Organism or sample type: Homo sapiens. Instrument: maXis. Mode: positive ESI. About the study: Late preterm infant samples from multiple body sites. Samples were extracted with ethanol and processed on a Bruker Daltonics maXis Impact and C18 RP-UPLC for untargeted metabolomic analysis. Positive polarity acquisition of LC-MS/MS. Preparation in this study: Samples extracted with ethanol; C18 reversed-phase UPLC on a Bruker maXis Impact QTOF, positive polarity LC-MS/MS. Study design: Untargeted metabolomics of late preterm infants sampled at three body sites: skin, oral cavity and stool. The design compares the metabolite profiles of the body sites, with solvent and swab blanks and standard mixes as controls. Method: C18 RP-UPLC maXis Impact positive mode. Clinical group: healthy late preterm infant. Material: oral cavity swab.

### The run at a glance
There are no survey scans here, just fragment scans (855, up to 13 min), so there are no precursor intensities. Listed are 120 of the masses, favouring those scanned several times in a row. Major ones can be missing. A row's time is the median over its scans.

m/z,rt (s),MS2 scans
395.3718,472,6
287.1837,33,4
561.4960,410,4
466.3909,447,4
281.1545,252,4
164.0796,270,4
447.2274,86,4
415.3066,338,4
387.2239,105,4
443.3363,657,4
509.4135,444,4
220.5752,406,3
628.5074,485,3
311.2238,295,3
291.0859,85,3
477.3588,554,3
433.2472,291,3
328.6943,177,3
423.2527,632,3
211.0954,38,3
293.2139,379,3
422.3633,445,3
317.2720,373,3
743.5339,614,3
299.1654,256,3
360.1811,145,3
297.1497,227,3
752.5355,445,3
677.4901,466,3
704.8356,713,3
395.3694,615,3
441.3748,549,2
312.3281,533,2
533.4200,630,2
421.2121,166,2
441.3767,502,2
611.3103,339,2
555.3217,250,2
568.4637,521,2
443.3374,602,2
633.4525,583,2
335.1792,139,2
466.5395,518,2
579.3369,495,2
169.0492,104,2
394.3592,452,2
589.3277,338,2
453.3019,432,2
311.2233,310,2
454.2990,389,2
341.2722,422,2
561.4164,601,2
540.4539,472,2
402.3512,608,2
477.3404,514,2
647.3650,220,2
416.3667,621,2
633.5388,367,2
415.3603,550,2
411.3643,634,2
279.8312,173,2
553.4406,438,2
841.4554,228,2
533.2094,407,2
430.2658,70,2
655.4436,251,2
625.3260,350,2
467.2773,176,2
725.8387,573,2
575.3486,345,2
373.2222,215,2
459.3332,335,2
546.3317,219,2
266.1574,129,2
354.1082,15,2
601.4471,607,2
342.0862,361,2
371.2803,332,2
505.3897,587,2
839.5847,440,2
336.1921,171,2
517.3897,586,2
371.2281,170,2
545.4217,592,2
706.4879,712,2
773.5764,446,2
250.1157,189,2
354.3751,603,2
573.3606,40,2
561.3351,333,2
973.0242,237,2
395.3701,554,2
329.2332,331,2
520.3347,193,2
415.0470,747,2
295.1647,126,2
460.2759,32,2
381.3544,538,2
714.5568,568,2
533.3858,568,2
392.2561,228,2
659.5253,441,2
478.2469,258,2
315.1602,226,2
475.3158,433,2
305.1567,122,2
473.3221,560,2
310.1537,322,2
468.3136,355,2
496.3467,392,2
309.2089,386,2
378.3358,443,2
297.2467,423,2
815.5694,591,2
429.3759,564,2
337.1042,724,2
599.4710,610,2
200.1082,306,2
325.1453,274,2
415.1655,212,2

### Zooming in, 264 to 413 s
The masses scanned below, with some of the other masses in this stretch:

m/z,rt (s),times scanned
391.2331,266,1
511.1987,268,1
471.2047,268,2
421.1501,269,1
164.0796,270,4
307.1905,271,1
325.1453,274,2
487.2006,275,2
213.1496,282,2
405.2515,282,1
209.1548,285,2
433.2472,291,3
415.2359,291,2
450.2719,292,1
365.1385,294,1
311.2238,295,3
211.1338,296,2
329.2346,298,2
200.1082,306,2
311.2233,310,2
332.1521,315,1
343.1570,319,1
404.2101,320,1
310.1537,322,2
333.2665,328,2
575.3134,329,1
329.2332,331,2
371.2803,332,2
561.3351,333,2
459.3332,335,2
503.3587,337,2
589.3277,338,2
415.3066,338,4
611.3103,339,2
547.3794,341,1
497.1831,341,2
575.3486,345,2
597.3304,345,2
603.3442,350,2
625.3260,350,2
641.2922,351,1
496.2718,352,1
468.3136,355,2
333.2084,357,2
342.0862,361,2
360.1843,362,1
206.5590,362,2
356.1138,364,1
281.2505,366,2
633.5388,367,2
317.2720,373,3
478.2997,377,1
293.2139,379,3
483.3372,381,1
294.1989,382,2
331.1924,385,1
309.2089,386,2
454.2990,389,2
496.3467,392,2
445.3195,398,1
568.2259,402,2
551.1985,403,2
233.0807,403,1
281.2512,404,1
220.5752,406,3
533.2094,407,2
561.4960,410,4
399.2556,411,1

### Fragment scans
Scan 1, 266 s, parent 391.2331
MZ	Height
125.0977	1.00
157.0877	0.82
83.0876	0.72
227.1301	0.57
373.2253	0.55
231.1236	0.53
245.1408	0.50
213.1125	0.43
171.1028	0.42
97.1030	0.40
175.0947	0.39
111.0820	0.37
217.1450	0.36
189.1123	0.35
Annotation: Best ion formula, uncertain: C19H35O8+.
Peaks:
  m/z 373.2253 C19H33O7+ (H2O lost)
  m/z 245.1408 C12H21O5+
  m/z 231.1236 C11H19O5+
  m/z 227.1301 C12H19O4+
  m/z 217.1450 C11H21O4+
  m/z 213.1125 C11H17O4+
  m/z 189.1123 C9H17O4+
  m/z 171.1028 C9H15O3+
  m/z 157.0877 C8H13O3+
  m/z 125.0977 C8H13O+
  m/z 111.0820 C7H11O+
  m/z 97.1030 C7H13+
  m/z 83.0876 C6H11+

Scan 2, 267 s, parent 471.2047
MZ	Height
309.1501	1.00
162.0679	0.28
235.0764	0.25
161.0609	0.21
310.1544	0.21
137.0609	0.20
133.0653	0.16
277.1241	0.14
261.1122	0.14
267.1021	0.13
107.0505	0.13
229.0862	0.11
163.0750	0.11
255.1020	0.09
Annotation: Best ion formula, uncertain: C26H31O8+.
Peaks:
  m/z 309.1501 C20H21O3+
  m/z 277.1241 C19H17O2+
  m/z 267.1021 C17H15O3+
  m/z 261.1122 C15H17O4+
  m/z 255.1020 C16H15O3+
  m/z 235.0764 C16H11O2+
  m/z 229.0862 C14H13O3+
  m/z 163.0750 C10H11O2+
  m/z 161.0609 C10H9O2+
  m/z 137.0609 C8H9O2+
  m/z 133.0653 C9H9O+
  m/z 107.0505 C7H7O+

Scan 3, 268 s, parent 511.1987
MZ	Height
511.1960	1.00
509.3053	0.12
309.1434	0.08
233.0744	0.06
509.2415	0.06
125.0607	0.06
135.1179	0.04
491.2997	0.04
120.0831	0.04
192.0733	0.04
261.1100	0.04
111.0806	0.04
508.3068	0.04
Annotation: Best ion formula, uncertain: C26H32NaO9+. Another ion of the same compound would help confirm this.

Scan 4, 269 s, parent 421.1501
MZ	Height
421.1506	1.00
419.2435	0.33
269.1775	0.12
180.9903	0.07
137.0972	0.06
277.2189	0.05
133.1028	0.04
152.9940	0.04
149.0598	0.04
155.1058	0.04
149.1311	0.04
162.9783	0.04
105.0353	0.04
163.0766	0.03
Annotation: Best ion formula, uncertain: C19H26NaO9+. This scan alone may not settle the call.
Peaks:
  m/z 421.1506 C19H26NaO9+ precursor
  m/z 269.1775 C15H25O4+
  m/z 163.0766 C10H11O2+
  m/z 149.0598 C9H9O2+
  m/z 137.0972 C9H13O+
  m/z 133.1028 C10H13+
  m/z 105.0353 C7H5O+

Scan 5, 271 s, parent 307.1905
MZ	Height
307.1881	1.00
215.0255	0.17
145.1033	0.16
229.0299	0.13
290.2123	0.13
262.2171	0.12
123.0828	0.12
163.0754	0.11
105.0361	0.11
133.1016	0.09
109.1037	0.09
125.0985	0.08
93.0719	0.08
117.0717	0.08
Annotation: Best ion formula, uncertain: C18H27O4+.
Structure candidates for C18H26O4 [M+H]+, most likely first:
  0.05 CC(=O)OC1CCC2(C)C3(C)CCC(C)=CC3OC1C21CO1
  0.04 COC1C(=O)CCC2(CO2)C1C1(C)OC1CC=C1CCCC1
  0.03 CC(=O)OC1CC2OC3C=C(C)CCC3(C)C1(C)C21OC1C
  0.88 not listed
Peaks:
  m/z 307.1881 C18H27O4+ precursor
  m/z 163.0754 C10H11O2+
  m/z 145.1033 C11H13+
  m/z 133.1016 C10H13+
  m/z 117.0717 C9H9+
  m/z 93.0719 C7H9+

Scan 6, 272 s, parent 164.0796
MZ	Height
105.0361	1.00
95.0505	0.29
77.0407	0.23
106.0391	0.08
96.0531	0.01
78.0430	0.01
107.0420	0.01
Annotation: Best ion formula, uncertain: C10H11O2+. What was isolated is the M+1 isotope of that ion.

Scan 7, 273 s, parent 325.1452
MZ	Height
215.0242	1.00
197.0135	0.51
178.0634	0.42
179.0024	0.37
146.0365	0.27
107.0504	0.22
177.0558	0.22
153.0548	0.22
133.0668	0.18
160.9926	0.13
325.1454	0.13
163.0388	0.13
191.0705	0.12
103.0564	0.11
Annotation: Reads as metal adduct ion.

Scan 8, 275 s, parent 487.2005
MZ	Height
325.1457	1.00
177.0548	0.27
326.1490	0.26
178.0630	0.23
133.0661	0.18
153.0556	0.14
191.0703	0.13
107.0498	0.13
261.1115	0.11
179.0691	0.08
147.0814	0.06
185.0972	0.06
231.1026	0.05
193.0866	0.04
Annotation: Precursor loses C6H10O5 to 325.1457. Tentative formulas, best first: C26H31O9+, score 0.12.

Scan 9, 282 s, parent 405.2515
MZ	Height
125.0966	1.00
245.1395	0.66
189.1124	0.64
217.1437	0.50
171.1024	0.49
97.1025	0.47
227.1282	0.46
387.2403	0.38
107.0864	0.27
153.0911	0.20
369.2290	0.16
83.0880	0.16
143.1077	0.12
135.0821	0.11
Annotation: Best ion formula, uncertain: C20H37O8+.
Peaks:
  m/z 387.2403 C20H35O7+ (H2O lost)
  m/z 369.2290 C20H33O6+ (2 H2O lost)
  m/z 245.1395 C12H21O5+
  m/z 227.1282 C12H19O4+
  m/z 217.1437 C11H21O4+
  m/z 189.1124 C9H17O4+
  m/z 171.1024 C9H15O3+
  m/z 153.0911 C9H13O2+
  m/z 143.1077 C8H15O2+
  m/z 135.0821 C9H11O+
  m/z 125.0966 C8H13O+
  m/z 107.0864 C8H11+
  m/z 97.1025 C7H13+

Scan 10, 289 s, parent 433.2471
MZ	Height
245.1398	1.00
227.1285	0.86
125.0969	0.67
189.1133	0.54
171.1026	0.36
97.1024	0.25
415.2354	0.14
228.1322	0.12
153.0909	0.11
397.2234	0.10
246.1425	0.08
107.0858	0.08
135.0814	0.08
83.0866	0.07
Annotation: Reads as magnesium adduct ion (MgC18H39N3O5S+).

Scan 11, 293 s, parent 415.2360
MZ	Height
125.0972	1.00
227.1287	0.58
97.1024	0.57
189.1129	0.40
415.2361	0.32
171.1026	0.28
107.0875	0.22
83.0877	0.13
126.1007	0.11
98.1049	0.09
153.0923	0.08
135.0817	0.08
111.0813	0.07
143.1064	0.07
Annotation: Best ion formula, uncertain: C21H35O8+.
Peaks:
  m/z 415.2361 C21H35O8+ precursor
  m/z 227.1287 C12H19O4+
  m/z 189.1129 C9H17O4+
  m/z 171.1026 C9H15O3+
  m/z 153.0923 C9H13O2+
  m/z 143.1064 C8H15O2+
  m/z 135.0817 C9H11O+
  m/z 125.0972 C8H13O+
  m/z 111.0813 C7H11O+
  m/z 107.0875 C8H11+
  m/z 97.1024 C7H13+

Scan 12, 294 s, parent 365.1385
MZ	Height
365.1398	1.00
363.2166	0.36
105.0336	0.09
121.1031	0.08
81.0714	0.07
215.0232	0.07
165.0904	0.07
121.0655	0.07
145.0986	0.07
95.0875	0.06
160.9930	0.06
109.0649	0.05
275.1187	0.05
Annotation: Likely formula C20H22O5 ([M+Na]+, ion C20H22NaO5+). This scan alone may not settle the call.
Structure candidates for C20H22O5 [M+Na]+, most likely first:
  0.20 Di(propylene glycol) dibenzoate, CC(COCC(C)OC(=O)c1ccccc1)OC(=O)c1ccccc1
  0.11 2-(2-benzoyloxypropoxy)propyl benzoate, CC(COC(=O)c1ccccc1)OCC(C)OC(=O)c1ccccc1
  0.08 3-(3-benzoyloxypropoxy)propyl benzoate, O=C(OCCCOCCCOC(=O)c1ccccc1)c1ccccc1
  0.61 not listed
Peaks:
  m/z 365.1398 C20H22NaO5+ precursor
  m/z 121.1031 C9H13+
  m/z 121.0655 C8H9O+
  m/z 109.0649 C7H9O+
  m/z 105.0336 C7H5O+
  m/z 95.0875 C7H11+
  m/z 81.0714 C6H9+

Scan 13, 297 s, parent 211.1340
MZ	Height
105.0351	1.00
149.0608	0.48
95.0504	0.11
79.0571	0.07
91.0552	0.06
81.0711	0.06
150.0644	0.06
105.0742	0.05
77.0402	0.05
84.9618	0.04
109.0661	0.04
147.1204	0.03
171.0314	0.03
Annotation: Likely formula C12H18O3 ([M+H]+, ion C12H19O3+).
Peaks:
  m/z 149.0608 C9H9O2+
  m/z 105.0351 C7H5O+
  m/z 95.0504 C6H7O+
  m/z 91.0552 C7H7+
  m/z 81.0711 C6H9+
  m/z 77.0402 C6H5+

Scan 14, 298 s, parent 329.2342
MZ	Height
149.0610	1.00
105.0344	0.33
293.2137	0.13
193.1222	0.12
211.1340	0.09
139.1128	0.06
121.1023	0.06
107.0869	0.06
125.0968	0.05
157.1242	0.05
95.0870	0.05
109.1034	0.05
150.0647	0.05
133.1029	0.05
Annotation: A weak lead: FA 18:2;O3, C18H32O5, [M+H]+.
Peaks:
  m/z 293.2137 C18H29O3+ (2 H2O lost)
  m/z 211.1340 C12H19O3+
  m/z 157.1242 C9H17O2+
  m/z 149.0610 C9H9O2+
  m/z 139.1128 C9H15O+
  m/z 133.1029 C10H13+
  m/z 125.0968 C8H13O+
  m/z 121.1023 C9H13+
  m/z 107.0869 C8H11+
  m/z 105.0344 C7H5O+
  m/z 95.0870 C7H11+

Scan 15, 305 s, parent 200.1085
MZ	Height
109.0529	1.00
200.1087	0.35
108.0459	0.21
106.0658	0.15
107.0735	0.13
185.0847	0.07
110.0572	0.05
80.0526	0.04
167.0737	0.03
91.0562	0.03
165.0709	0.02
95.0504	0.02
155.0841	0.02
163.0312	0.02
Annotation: [M+H]+ of C13H13NO; a weak lead is 3-(4-methylanilino)phenol, Cc1ccc(Nc2cccc(O)c2)cc1 or something close to it. Likely class: Benzene and substituted derivatives.
Peaks:
  m/z 200.1087 C13H14NO+ precursor
  m/z 108.0459 C6H6NO+ (C7H8 lost)
  m/z 106.0658 C7H8N+ (C6H6O lost)

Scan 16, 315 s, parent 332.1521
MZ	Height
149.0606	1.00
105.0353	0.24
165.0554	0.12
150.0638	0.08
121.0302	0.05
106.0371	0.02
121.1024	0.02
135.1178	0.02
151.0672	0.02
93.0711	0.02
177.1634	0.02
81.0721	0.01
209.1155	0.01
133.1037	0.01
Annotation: Likely Diethylene glycol dibenzoate, O=C(OCCOCCOC(=O)c1ccccc1)c1ccccc1 (C18H18O5, [M+NH4]+). This scan alone may not settle the call.
Structure candidates for C18H18O5 [M+NH4]+, most likely first:
  0.82 Diethylene glycol dibenzoate, O=C(OCCOCCOC(=O)c1ccccc1)c1ccccc1
  0.18 not listed
Peaks:
  m/z 165.0554 C9H9O3+ (*OCCOC(=O)c1ccccc1)
  m/z 149.0606 C9H9O2+ (*CCOC(=O)c1ccccc1)
  m/z 121.0302 C7H5O2+ (*OC(=O)c1ccccc1)
  m/z 105.0353 C7H5O+ benzoyl

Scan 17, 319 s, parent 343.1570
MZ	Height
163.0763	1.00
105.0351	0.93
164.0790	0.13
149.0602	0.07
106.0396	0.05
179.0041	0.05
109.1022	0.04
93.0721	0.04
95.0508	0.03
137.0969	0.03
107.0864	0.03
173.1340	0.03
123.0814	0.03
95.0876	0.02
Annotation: [M+H]+ of C20H22O5; best candidate, uncertain: Di(propylene glycol) dibenzoate, CC(COCC(C)OC(=O)c1ccccc1)OC(=O)c1ccccc1. Likely class: Benzene and substituted derivatives.
Structure candidates for C20H22O5 [M+H]+, most likely first:
  0.59 Di(propylene glycol) dibenzoate, CC(COCC(C)OC(=O)c1ccccc1)OC(=O)c1ccccc1
  0.11 2-(2-benzoyloxypropoxy)propyl benzoate, CC(COC(=O)c1ccccc1)OCC(C)OC(=O)c1ccccc1
  0.10 3-(3-benzoyloxypropoxy)propyl benzoate, O=C(OCCCOCCCOC(=O)c1ccccc1)c1ccccc1
  0.09 2-(1-benzoyloxypropan-2-yloxy)propyl benzoate, CC(COC(=O)c1ccccc1)OC(C)COC(=O)c1ccccc1
  0.11 not listed
Peaks:
  m/z 163.0763 C10H11O2+
  m/z 149.0602 C9H9O2+
  m/z 105.0351 C7H5O+

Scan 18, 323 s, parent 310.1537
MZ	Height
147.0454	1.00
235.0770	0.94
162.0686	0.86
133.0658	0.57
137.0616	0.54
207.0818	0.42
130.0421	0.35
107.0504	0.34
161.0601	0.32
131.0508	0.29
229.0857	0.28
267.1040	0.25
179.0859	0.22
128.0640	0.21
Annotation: Tentative formulas, best first: C18H20N3O2+, score 0.58. Top candidate: [M+H]+ of C18H19N3O2. If C18H20N3O2+: fragment formulas: 235.0770 C16H11O2+, 207.0818 C15H11O+, 179.0859 C14H11+, 161.0601 C10H9O2+, 147.0454 C9H7O2+, 137.0616 C8H9O2+, 133.0658 C9H9O+, 131.0508 C9H7O+, 107.0504 C7H7O+.

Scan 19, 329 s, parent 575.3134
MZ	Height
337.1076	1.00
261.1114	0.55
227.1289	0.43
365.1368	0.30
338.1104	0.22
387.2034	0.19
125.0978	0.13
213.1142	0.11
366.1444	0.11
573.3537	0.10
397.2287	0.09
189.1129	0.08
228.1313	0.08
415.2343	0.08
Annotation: Best ion formula, uncertain: C28H47O12+. This scan alone may not settle the call. Some main peaks are unassigned, so the spectrum may be mixed.

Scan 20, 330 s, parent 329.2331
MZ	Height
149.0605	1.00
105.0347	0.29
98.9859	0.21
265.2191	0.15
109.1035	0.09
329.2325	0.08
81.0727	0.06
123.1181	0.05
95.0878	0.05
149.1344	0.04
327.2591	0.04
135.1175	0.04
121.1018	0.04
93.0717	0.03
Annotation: Best ion formula, uncertain: C18H33O5+. Another ion of the same compound would help confirm this.
Peaks:
  m/z 329.2325 C18H33O5+ precursor
  m/z 265.2191 C17H29O2+ (CH2O2 + H2O lost)
  m/z 149.1344 C11H17+
  m/z 149.0605 C9H9O2+
  m/z 123.1181 C9H15+
  m/z 105.0347 C7H5O+

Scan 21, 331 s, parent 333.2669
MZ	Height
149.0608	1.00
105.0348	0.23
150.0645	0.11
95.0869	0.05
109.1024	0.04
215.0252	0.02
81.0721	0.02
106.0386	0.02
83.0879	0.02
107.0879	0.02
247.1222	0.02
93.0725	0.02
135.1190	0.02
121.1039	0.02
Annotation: Composition C18H37O5+; not identified further. This scan alone may not settle the call.

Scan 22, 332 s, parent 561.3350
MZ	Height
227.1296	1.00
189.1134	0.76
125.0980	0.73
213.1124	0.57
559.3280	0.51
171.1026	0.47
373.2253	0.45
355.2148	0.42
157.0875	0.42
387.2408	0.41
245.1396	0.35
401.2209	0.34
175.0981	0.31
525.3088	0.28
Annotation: Small ions: 125.0980 C8H13O+. Tentative formulas, best first: C27H49N2O10+, score 0.15; C31H49N2O5S+, score 0.10.

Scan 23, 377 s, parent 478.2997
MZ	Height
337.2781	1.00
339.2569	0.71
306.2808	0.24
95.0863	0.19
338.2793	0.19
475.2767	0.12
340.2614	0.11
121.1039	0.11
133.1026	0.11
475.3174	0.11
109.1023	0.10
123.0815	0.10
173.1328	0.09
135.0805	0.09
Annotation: Precursor loses C2H8NO4P to 337.2781. Small ions: 109.1023 C8H13+, 95.0863 C7H11+. Tentative formulas, best first: C23H44NO9+, score 0.27.

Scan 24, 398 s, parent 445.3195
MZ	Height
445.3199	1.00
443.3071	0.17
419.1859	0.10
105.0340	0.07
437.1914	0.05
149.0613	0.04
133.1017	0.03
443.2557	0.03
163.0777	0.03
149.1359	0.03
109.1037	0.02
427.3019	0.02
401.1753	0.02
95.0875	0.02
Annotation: Small ions: 95.0875 C7H11+.

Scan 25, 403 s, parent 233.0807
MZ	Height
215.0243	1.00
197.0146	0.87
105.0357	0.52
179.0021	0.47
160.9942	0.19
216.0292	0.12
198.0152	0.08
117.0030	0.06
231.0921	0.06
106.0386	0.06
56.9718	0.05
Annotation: Composition C11H14NaO4+; not identified further. Another ion of the same compound would help confirm this. Some main peaks are unassigned, so the spectrum may be mixed.

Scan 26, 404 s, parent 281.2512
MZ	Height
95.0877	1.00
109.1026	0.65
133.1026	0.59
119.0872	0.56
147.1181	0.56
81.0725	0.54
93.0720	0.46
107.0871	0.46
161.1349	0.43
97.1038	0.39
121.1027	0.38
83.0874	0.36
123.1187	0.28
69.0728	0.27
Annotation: Composition C18H33O2+; not identified further. Likely class: Fatty Acyls.
Peaks:
  m/z 147.1181 C11H15+
  m/z 133.1026 C10H13+
  m/z 123.1187 C9H15+
  m/z 121.1027 C9H13+
  m/z 119.0872 C9H11+
  m/z 109.1026 C8H13+
  m/z 107.0871 C8H11+
  m/z 83.0874 C6H11+

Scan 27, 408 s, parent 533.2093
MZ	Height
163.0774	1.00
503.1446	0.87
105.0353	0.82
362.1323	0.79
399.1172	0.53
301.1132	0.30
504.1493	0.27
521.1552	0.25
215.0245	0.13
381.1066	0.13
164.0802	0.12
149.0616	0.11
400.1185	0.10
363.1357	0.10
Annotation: Best ion formula, uncertain: C26H26FN8O4+. The call may need more than this one scan.
Structure candidates for C26H25FN8O4 [M+H]+, most likely first:
  0.36 C#CCN(Cc1cc2c(=O)[nH]c(C)nc2cc1C)c1ccc(C(=O)NC(CCc2nn[nH]n2)C(=O)O)c(F)c1
  0.64 not listed

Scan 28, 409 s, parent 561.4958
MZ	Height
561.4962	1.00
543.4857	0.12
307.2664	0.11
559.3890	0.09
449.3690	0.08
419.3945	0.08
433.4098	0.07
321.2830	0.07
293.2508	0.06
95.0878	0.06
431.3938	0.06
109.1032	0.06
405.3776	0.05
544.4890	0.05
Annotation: Precursor loses H2O to 543.4857. Small ions: 109.1032 C8H13+.

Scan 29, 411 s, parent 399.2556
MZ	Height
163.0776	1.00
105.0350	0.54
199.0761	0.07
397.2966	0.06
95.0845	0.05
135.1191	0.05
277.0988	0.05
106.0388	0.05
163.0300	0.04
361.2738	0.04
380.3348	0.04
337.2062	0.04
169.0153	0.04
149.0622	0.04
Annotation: [M+H]+ of C18H39O7P; best candidate, uncertain: Tri(butoxyethyl)phosphate, CCCCOCCOP(=O)(OCCOCCCC)OCCOCCCC. This scan alone may not settle the call.
Structure candidates for C18H39O7P [M+H]+, most likely first:
  0.69 Tri(butoxyethyl)phosphate, CCCCOCCOP(=O)(OCCOCCCC)OCCOCCCC
  0.03 tris[1-(2-methylpropoxy)ethyl] phosphate, CC(C)COC(C)OP(=O)(OC(C)OCC(C)C)OC(C)OCC(C)C
  0.03 tris[2-(2-methylpropoxy)ethyl] phosphate, CC(C)COCCOP(=O)(OCCOCC(C)C)OCCOCC(C)C
  0.25 not listed
Peaks:
  m/z 163.0776 C10H11O2+
  m/z 135.1191 C10H15+
  m/z 105.0350 C7H5O+
  m/z 95.0845 C7H11+

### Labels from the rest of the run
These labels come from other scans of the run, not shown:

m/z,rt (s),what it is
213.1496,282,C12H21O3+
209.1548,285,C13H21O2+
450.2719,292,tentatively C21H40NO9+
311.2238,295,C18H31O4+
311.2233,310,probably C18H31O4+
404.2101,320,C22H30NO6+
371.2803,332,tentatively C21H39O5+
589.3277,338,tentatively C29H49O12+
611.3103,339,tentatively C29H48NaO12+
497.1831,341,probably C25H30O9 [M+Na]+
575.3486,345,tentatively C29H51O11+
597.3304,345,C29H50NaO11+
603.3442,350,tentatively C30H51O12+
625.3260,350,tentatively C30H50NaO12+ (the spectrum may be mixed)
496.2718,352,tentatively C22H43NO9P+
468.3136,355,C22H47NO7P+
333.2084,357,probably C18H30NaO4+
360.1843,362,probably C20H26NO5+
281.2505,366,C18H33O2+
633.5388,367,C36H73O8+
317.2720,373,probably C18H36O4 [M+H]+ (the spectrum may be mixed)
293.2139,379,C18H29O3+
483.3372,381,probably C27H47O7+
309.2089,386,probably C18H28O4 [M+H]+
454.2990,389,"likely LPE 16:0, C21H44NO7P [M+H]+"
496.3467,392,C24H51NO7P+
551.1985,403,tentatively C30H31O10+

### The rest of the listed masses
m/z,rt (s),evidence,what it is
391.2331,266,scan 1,tentatively C19H35O8+
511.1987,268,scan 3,tentatively C26H32NaO9+
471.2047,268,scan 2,tentatively C26H31O8+
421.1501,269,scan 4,tentatively C19H26NaO9+
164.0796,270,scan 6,perhaps an isotope peak of C10H11O2+
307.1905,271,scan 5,tentatively C18H27O4+
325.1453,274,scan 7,probably a metal adduct ion
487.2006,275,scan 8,unknown
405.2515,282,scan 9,tentatively C20H37O8+
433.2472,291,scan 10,probably a magnesium adduct ion
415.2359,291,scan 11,tentatively C21H35O8+
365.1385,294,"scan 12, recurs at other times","probably C20H22O5 [M+Na]+ (perhaps background, or a peak's tail)"
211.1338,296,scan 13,probably C12H18O3 [M+H]+
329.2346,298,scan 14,"tentatively FA 18:2;O3, C18H32O5 [M+H]+"
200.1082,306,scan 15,"tentatively 3-(4-methylanilino)phenol or an isomer, C13H13NO [M+H]+"
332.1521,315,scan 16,"likely Diethylene glycol dibenzoate, C18H18O5 [M+NH4]+, usually a lab contaminant"
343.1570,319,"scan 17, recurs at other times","tentatively Di(propylene glycol) dibenzoate, C20H22O5 [M+H]+, usually a lab contaminant (perhaps background, or a peak's tail)"
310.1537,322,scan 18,unknown
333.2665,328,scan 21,probably C18H37O5+
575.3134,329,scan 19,tentatively C28H47O12+ (the spectrum may be mixed)
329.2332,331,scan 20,tentatively C18H33O5+
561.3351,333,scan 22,unknown
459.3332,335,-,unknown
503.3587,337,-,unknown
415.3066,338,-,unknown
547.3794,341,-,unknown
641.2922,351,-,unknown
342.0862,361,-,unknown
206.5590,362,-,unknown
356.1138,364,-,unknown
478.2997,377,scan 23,unknown
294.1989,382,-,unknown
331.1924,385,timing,probably [M+Na]+ of the molecule that gives 309.2089 (C18H28O4)
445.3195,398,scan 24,unknown
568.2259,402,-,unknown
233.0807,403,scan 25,probably C11H14NaO4+ (the spectrum may be mixed)
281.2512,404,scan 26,C18H33O2+
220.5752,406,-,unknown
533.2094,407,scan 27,tentatively C26H26FN8O4+
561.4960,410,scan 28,unknown
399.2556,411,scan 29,"tentatively Tri(butoxyethyl)phosphate, C18H39O7P [M+H]+, usually a lab contaminant"

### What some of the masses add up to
- At 386 s, 2 masses probably come from one molecule, C18H28O4: 309.2089 [M+H]+ and 331.1924 [M+Na]+.